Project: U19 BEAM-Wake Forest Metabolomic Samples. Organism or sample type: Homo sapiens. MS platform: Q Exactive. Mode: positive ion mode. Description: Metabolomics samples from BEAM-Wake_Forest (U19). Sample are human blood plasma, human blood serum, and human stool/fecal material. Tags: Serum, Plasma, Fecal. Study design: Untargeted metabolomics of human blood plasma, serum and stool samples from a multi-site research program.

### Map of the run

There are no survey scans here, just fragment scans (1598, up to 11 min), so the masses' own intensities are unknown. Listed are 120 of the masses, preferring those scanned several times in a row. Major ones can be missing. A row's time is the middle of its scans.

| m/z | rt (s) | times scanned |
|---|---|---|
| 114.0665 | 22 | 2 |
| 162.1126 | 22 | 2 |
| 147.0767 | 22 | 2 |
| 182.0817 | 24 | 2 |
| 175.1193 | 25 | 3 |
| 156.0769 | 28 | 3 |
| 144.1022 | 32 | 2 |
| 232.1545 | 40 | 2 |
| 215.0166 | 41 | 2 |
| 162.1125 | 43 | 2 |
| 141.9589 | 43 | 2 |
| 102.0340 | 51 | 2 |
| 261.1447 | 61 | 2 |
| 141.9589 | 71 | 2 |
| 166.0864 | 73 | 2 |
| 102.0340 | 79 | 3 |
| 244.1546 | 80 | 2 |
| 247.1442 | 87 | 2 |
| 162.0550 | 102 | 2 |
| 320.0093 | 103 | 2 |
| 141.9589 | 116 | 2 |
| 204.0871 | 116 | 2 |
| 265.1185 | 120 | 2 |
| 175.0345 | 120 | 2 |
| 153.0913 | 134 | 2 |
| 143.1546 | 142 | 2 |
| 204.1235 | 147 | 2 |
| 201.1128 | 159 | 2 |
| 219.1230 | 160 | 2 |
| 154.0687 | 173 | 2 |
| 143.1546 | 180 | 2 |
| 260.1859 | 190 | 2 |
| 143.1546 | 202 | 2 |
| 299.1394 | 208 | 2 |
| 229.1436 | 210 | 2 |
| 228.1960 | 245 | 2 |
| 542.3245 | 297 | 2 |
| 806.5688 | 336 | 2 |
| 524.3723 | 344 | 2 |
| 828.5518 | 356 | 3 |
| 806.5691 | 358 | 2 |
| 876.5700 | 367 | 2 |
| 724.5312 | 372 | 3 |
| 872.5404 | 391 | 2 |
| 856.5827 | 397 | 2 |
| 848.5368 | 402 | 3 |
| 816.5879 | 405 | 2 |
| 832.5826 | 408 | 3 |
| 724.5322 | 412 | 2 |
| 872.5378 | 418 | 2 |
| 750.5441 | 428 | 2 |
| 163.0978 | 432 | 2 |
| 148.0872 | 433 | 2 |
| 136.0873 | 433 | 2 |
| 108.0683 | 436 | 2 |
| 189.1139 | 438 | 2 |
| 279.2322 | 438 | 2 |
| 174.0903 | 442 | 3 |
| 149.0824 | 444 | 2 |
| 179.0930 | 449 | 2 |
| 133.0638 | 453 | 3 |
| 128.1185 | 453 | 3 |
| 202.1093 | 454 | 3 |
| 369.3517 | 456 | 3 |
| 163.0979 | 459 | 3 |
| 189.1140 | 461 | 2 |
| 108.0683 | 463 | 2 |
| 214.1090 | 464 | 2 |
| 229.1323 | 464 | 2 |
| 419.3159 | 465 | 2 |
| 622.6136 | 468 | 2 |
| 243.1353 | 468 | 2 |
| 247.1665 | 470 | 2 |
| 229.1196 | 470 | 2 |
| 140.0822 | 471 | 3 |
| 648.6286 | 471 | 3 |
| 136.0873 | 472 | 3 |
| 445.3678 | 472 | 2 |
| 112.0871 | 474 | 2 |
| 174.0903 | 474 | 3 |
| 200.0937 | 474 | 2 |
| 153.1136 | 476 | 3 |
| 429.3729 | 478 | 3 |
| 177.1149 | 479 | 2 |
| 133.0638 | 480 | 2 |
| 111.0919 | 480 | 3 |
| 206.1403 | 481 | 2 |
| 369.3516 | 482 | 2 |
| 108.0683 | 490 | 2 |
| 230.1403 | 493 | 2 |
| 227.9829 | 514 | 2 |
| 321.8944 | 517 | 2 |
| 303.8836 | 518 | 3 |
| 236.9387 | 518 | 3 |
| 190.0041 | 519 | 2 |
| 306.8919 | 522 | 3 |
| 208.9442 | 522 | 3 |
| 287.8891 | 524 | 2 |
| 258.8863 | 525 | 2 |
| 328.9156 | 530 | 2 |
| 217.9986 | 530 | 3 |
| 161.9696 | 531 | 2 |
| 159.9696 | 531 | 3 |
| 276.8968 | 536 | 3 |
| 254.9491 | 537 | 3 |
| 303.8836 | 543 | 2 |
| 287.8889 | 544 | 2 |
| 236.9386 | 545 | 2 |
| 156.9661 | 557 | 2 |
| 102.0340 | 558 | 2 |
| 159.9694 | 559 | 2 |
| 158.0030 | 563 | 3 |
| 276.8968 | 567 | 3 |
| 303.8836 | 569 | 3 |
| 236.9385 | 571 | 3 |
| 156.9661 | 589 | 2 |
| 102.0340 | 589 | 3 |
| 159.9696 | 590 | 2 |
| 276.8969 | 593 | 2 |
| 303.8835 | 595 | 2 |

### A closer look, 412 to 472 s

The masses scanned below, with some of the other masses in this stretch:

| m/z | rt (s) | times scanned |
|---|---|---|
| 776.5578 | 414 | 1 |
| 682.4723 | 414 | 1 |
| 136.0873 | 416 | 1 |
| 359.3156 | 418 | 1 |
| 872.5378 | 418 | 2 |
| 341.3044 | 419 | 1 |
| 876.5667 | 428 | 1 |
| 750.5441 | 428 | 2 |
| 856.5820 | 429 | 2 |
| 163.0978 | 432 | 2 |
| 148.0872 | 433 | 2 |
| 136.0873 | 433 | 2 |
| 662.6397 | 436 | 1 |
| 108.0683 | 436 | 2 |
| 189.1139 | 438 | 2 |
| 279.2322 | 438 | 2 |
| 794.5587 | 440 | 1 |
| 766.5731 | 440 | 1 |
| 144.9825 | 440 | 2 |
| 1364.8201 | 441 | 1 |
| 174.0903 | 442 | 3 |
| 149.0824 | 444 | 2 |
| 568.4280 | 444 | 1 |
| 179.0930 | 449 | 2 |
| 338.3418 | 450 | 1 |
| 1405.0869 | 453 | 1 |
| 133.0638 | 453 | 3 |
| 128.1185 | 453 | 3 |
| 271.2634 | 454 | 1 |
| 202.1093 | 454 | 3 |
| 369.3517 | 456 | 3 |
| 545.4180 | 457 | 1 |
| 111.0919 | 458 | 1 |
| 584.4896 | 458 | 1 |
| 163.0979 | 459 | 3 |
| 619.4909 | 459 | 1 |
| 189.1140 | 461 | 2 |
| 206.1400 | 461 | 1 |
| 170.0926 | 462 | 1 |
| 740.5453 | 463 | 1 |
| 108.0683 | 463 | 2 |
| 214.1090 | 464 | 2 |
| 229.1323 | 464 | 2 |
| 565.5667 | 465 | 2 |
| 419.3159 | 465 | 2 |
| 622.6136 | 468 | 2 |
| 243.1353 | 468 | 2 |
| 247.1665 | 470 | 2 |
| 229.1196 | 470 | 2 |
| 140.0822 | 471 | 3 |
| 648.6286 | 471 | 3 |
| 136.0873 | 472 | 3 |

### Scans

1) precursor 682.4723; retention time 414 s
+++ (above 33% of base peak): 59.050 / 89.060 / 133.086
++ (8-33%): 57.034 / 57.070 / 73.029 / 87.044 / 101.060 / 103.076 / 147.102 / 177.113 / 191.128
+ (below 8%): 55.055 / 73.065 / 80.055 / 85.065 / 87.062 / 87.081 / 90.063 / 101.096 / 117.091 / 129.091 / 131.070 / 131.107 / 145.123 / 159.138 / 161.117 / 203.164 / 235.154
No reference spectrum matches. Formula: undetermined. By mass alone: 159.138 C9H19O2+, 147.102 C7H15O3+, 145.123 C8H17O2+, 133.086 C6H13O3+, 129.091 C7H13O2+, 117.091 C6H13O2+, 103.076 C5H11O2+, 101.060 C5H9O2+, 89.060 C4H9O2+, 87.081 C5H11O+, 87.044 C4H7O2+, 73.065 C4H9O+, 73.029 C3H5O2+, 59.050 C3H7O+, 57.070 C4H9+, 57.034 C3H5O+, 55.055 C4H7+. Possible markers: 133.086 (polyethylene glycol unit), 89.060 (polyethylene glycol unit).

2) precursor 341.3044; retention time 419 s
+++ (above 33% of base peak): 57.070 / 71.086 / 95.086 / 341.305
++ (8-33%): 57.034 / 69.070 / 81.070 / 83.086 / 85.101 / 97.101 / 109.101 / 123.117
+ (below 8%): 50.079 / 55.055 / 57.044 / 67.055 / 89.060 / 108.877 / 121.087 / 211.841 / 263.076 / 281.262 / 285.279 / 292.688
Likely the lipid MG 18:0 (C21H42O4, [M+H-H2O]+).
Fragment ions:
- 341.305 precursor
- 285.279 C18H37O2+
- 123.117 C9H15+
- 109.101 C8H13+
- 97.101 C7H13+
- 95.086 C7H11+
- 85.101 C6H13+
- 83.086 C6H11+
- 81.070 C6H9+
- 71.086 C5H11+
- 69.070 C5H9+
- 67.055 C5H7+
- 57.070 C4H9+
- 57.034 C3H5O+
- 55.055 C4H7+

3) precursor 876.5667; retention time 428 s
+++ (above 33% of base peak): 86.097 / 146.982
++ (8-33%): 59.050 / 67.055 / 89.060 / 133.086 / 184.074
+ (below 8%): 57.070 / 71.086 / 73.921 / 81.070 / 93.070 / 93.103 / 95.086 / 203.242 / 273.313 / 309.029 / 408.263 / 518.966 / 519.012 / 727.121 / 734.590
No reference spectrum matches. Formula: undetermined. By mass alone: 133.086 C6H13O3+, 95.086 C7H11+, 89.060 C4H9O2+, 86.097 C5H12N+, 81.070 C6H9+, 71.086 C5H11+, 67.055 C5H7+, 59.050 C3H7O+.

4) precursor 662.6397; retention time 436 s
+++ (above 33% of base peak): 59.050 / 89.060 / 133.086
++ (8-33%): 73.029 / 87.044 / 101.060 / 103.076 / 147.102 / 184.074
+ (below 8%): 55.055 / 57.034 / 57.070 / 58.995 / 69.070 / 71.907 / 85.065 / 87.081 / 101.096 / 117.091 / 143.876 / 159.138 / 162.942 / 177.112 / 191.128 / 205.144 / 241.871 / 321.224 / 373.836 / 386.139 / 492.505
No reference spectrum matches. Formula: undetermined. By mass alone: 147.102 C7H15O3+, 133.086 C6H13O3+, 103.076 C5H11O2+, 101.096 C6H13O+, 101.060 C5H9O2+, 89.060 C4H9O2+, 87.081 C5H11O+, 87.044 C4H7O2+, 85.065 C5H9O+, 73.029 C3H5O2+, 69.070 C5H9+, 59.050 C3H7O+, 57.034 C3H5O+, 55.055 C4H7+. Possible markers: 133.086 (polyethylene glycol unit), 89.060 (polyethylene glycol unit).

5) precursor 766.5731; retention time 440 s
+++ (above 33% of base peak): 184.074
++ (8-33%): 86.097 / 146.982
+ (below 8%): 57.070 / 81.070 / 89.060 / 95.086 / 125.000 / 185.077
Best ion formula, uncertain: C44H81NO7P+. Likely class: Glycerophospholipids.
Fragment ions:
- 184.074 C5H15NO4P+
- 125.000 C2H6O4P+
- 86.097 C5H12N+
- 57.070 C4H9+

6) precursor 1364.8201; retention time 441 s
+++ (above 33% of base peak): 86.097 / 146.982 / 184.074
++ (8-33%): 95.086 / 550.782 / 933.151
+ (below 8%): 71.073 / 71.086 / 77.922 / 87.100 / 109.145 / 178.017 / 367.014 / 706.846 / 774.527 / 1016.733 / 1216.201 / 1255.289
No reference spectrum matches. Formula: undetermined. By mass alone: 95.086 C7H11+, 86.097 C5H12N+, 71.086 C5H11+.

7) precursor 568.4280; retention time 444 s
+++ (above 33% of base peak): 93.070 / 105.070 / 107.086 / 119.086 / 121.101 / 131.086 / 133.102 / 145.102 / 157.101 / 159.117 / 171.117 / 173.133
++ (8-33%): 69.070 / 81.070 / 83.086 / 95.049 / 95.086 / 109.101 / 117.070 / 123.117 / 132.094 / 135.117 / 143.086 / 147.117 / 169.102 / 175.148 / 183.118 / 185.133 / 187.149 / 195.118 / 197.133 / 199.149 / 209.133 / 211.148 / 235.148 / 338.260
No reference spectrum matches. Tentative formulas, best first: C36H59NO2P+ 0.18. By mass alone: 173.133 C13H17+, 171.117 C13H15+, 169.102 C13H13+, 159.117 C12H15+, 157.101 C12H13+, 147.117 C11H15+, 145.102 C11H13+, 143.086 C11H11+, 135.117 C10H15+, 133.102 C10H13+, 131.086 C10H11+, 123.117 C9H15+, 121.101 C9H13+, 119.086 C9H11+, 117.070 C9H9+, 109.101 C8H13+, 107.086 C8H11+, 105.070 C8H9+, 95.086 C7H11+, 95.049 C6H7O+, 93.070 C7H9+, 83.086 C6H11+, 81.070 C6H9+, 69.070 C5H9+.

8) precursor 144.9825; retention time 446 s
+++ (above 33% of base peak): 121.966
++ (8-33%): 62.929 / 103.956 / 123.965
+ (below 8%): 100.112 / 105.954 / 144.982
Reads as inorganic or metal-containing ion.

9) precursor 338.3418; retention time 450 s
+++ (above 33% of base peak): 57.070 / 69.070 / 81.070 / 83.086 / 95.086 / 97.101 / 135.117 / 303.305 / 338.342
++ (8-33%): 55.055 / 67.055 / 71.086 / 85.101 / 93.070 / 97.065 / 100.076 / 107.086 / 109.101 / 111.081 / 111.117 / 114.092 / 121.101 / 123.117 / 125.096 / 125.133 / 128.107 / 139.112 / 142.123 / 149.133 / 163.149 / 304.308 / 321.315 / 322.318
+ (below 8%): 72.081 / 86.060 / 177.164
C22H44NO+; most likely C22H43NO as [M+H]+. No structure assigned. Likely class: Fatty Acyls.
Fragment ions:
- 338.342 precursor
- 321.315 C22H41O+
- 303.305 C22H39+
- 177.164 C13H21+
- 163.149 C12H19+
- 149.133 C11H17+
- 142.123 C8H16NO+
- 139.112 C9H15O+
- 135.117 C10H15+
- 128.107 C7H14NO+
- 125.133 C9H17+
- 125.096 C8H13O+
- 123.117 C9H15+
- 121.101 C9H13+
- 114.092 C6H12NO+
- 111.117 C8H15+
- 111.081 C7H11O+
- 109.101 C8H13+
- 107.086 C8H11+
- 100.076 C5H10NO+
- 97.101 C7H13+
- 97.065 C6H9O+
- 95.086 C7H11+
- 93.070 C7H9+
- 86.060 C4H8NO+
- 85.101 C6H13+
- 83.086 C6H11+
- 81.070 C6H9+
- 72.081 C4H10N+
- 71.086 C5H11+
- 69.070 C5H9+
- 67.055 C5H7+
- 57.070 C4H9+
- 55.055 C4H7+

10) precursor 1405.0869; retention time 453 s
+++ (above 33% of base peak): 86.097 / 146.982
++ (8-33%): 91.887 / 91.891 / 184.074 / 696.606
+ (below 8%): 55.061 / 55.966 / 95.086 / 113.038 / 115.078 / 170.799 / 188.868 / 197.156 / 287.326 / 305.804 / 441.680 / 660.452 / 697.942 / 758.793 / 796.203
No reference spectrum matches. Formula: undetermined. By mass alone: 95.086 C7H11+, 86.097 C5H12N+.

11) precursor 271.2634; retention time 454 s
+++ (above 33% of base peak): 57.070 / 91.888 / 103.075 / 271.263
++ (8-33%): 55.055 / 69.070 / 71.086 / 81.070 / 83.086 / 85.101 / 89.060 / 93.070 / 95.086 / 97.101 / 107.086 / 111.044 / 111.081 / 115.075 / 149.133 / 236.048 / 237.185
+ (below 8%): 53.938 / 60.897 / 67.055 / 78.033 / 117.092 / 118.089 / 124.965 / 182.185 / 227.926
C17H35O2+; most likely C17H34O2 as [M+H]+. No structure assigned.
Fragment ions:
- 271.263 precursor
- 149.133 C11H17+
- 117.092 C6H13O2+
- 115.075 C6H11O2+
- 111.081 C7H11O+
- 107.086 C8H11+
- 103.075 C5H11O2+
- 97.101 C7H13+
- 95.086 C7H11+
- 93.070 C7H9+
- 85.101 C6H13+
- 83.086 C6H11+
- 81.070 C6H9+
- 71.086 C5H11+
- 69.070 C5H9+
- 67.055 C5H7+
- 57.070 C4H9+
- 55.055 C4H7+

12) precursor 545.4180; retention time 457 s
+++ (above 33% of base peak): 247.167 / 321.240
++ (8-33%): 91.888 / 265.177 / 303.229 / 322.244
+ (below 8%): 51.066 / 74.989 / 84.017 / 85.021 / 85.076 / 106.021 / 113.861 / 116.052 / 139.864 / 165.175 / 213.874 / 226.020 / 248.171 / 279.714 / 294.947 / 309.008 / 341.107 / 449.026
C32H58NaO5+; most likely C32H58O5 as [M+Na]+. No structure assigned. This ion alone may not settle the call.
Fragment ions:
- 321.240 C18H34NaO3+
- 303.229 C18H32NaO2+
- 265.177 C14H26NaO3+
- 247.167 C14H24NaO2+

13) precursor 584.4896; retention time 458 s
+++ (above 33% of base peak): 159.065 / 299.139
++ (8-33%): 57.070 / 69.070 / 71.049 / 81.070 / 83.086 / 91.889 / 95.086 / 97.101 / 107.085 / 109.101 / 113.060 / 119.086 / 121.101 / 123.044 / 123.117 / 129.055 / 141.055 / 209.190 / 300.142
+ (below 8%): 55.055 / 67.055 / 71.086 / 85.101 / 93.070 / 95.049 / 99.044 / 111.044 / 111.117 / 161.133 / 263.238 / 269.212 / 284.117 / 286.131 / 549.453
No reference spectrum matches. Formula: undetermined. By mass alone: 161.133 C12H17+, 159.065 C7H11O4+, 141.055 C7H9O3+, 129.055 C6H9O3+, 123.117 C9H15+, 123.044 C7H7O2+, 121.101 C9H13+, 119.086 C9H11+, 113.060 C6H9O2+, 111.117 C8H15+, 111.044 C6H7O2+, 109.101 C8H13+, 107.085 C8H11+, 99.044 C5H7O2+, 97.101 C7H13+, 95.086 C7H11+, 95.049 C6H7O+, 93.070 C7H9+, 85.101 C6H13+, 83.086 C6H11+, 81.070 C6H9+, 71.086 C5H11+, 71.049 C4H7O+, 69.070 C5H9+, 67.055 C5H7+, 57.070 C4H9+, 55.055 C4H7+.

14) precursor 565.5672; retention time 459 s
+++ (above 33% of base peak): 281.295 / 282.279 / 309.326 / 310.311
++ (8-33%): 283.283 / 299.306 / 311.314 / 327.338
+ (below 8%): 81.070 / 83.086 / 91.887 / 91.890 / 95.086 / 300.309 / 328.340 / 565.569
Likely N-[2-(hexadecanoylamino)ethyl]octadecanamide, CCCCCCCCCCCCCCCCCC(=O)NCCNC(=O)CCCCCCCCCCCCCCC or a close isomer (C36H72N2O2, [M+H]+).
Fragment ions:
- 565.569 precursor
- 327.338 C20H43N2O+
- 310.311 C20H40NO+
- 309.326 C20H41N2+
- 299.306 C18H39N2O+
- 282.279 C18H36NO+
- 281.295 C18H37N2+
- 95.086 C7H11+
- 83.086 C6H11+
- 81.070 C6H9+

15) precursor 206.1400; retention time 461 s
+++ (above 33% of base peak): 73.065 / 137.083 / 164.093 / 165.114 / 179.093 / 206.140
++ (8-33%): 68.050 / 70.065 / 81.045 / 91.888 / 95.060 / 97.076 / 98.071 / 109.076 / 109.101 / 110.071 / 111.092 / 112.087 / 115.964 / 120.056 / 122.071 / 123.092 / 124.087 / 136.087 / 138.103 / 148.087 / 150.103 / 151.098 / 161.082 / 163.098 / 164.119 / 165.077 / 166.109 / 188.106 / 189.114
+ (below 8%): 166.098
Best ion formula, uncertain: C10H16N5+.
Fragment ions:
- 206.140 precursor
- 189.114 C10H13N4+
- 166.109 C7H12N5+
- 165.114 C8H13N4+
- 164.119 C9H14N3+
- 164.093 C7H10N5+
- 163.098 C8H11N4+
- 161.082 C8H9N4+
- 151.098 C7H11N4+
- 150.103 C8H12N3+
- 148.087 C8H10N3+
- 138.103 C7H12N3+
- 137.083 C6H9N4+
- 136.087 C7H10N3+
- 124.087 C6H10N3+
- 123.092 C7H11N2+
- 122.071 C6H8N3+
- 120.056 C6H6N3+
- 112.087 C5H10N3+
- 111.092 C6H11N2+
- 110.071 C5H8N3+
- 109.076 C6H9N2+
- 98.071 C4H8N3+
- 97.076 C5H9N2+
- 95.060 C5H7N2+
- 81.045 C4H5N2+
- 70.065 C4H8N+
- 68.050 C4H6N+

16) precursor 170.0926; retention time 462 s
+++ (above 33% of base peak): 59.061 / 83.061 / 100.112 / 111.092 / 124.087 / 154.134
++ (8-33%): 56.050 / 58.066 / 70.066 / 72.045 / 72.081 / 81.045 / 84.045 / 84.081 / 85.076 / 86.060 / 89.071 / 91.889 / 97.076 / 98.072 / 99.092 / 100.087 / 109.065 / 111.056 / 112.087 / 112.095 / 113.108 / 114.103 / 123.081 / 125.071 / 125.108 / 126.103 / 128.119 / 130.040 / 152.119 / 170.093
C7H12N3O2+; most likely C7H11N3O2 as [M+H]+. No structure assigned.
Fragment ions:
- 170.093 precursor
- 126.103 C6H12N3+
- 125.071 C6H9N2O+
- 124.087 C6H10N3+
- 114.103 C5H12N3+
- 112.087 C5H10N3+
- 111.092 C6H11N2+
- 111.056 C5H7N2O+
- 100.087 C4H10N3+
- 99.092 C5H11N2+
- 98.072 C4H8N3+
- 97.076 C5H9N2+
- 89.071 C3H9N2O+
- 86.060 C4H8NO+
- 85.076 C4H9N2+
- 84.081 C5H10N+
- 84.045 C4H6NO+
- 83.061 C4H7N2+
- 81.045 C4H5N2+
- 72.081 C4H10N+
- 72.045 C3H6NO+
- 70.066 C4H8N+
- 59.061 C2H7N2+
- 58.066 C3H8N+
- 56.050 C3H6N+
Chance of each structure:
- 1-Methyl-L-histidine, Cn1cnc(CC(N)C(=O)O)c1 as [M+H]+ (0.06)
- 3-methylhistidine, C[n+]1c[nH]cc1CC(N)C(=O)O as [M+H]+ (0.06)
- 2-(1H-imidazol-5-ylmethylamino)propanoic acid, CC(NCc1cnc[nH]1)C(=O)O as [M+H]+ (0.04)
- not listed (0.84)

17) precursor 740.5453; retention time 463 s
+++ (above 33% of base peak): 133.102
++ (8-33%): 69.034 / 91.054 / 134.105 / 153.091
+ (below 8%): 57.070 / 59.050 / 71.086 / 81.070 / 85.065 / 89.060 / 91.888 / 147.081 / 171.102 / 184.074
Best ion formula, uncertain: C45H74NO7+.
Fragment ions:
- 171.102 C9H15O3+
- 153.091 C9H13O2+
- 147.081 C10H11O+
- 133.102 C10H13+
- 91.054 C7H7+
- 81.070 C6H9+
- 69.034 C4H5O+
- 57.070 C4H9+
Chance of each structure for C45H70O7 [M+NH4]+:
- CCCCCCCCCCCCCCCC(=O)OCC(O)C1OC(c2ccc(CCC)cc2)OC2C(CCC)OC(c3ccc(CCC)cc3)OC12 (in silico) (0.12)
- CCCCCCCCCCCCCCCC(=O)OC(CO)C1OC(c2ccc(CCC)cc2)OC2C(CCC)OC(c3ccc(CCC)cc3)OC12 (in silico) (0.03)
- not listed (0.85)

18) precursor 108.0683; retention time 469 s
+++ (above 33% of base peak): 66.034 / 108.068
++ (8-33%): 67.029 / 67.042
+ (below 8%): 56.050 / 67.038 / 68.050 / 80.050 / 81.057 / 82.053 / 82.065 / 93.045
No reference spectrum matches. Formula: undetermined. Mass differences fit HCN to 81.057. By mass alone: 93.045 C5H5N2+, 80.050 C5H6N+, 68.050 C4H6N+, 67.029 C3H3N2+, 66.034 C4H4N+.

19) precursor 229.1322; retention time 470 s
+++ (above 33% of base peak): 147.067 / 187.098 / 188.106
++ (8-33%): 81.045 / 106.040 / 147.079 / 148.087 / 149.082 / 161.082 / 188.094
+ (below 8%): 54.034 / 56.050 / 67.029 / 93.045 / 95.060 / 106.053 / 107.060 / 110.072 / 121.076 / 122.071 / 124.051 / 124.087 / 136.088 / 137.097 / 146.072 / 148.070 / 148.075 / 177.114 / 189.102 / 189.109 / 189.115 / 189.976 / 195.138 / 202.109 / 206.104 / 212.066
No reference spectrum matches. Formula: undetermined. By mass alone: 107.060 C6H7N2+, 81.045 C4H5N2+, 67.029 C3H3N2+.

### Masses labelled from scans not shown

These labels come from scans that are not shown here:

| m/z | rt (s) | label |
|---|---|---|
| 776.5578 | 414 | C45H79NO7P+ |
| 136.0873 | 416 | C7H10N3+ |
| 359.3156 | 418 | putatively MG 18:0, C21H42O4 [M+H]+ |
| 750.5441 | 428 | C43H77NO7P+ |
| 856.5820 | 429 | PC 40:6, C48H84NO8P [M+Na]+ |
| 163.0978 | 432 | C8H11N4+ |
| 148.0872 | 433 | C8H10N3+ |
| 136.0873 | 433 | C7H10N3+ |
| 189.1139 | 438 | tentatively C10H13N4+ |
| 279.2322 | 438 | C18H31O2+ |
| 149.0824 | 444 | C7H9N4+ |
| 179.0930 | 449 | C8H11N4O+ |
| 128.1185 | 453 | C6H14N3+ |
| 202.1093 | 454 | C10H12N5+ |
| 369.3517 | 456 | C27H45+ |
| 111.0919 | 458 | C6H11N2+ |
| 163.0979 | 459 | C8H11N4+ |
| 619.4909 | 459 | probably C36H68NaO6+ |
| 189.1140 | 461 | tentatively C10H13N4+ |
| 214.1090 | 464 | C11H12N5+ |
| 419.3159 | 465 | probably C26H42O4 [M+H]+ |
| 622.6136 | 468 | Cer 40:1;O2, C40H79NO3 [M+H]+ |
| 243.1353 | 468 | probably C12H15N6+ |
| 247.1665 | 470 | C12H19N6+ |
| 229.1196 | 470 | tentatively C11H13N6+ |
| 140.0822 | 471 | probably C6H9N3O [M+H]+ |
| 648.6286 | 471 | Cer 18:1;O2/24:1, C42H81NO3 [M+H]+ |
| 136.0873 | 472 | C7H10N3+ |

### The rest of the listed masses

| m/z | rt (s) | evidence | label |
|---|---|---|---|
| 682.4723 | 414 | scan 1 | no label |
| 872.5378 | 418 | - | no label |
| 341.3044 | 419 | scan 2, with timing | probably [M+H-H2O]+ of the molecule that gives 359.3156 (putatively MG 18:0) |
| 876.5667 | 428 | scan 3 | no label |
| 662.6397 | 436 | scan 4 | no label |
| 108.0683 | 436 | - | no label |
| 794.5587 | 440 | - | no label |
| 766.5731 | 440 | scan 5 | tentatively C44H81NO7P+ |
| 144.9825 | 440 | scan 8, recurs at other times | probably an inorganic or metal-containing ion (perhaps background, or a peak's tail) |
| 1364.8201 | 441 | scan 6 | no label |
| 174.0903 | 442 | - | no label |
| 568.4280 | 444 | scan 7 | no label |
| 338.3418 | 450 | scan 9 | probably C22H43NO [M+H]+ |
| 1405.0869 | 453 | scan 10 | no label |
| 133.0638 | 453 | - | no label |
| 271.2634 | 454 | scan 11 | probably C17H34O2 [M+H]+ |
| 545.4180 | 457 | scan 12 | probably C32H58O5 [M+Na]+ |
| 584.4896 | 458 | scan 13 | no label |
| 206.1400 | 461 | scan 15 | tentatively C10H16N5+ |
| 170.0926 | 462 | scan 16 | probably C7H11N3O2 [M+H]+ |
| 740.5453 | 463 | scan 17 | tentatively C45H74NO7+ |
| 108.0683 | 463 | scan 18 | no label |
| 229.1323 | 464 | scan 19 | no label |
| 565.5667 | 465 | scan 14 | likely N-[2-(hexadecanoylamino)ethyl]octadecanamide or an isomer, C36H72N2O2 [M+H]+, usually a lab contaminant |

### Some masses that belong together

- At 418 s, 2 masses probably come from one molecule, putatively MG 18:0 (C21H42O4): 359.3156 [M+H]+ and 341.3044 [M+H-H2O]+.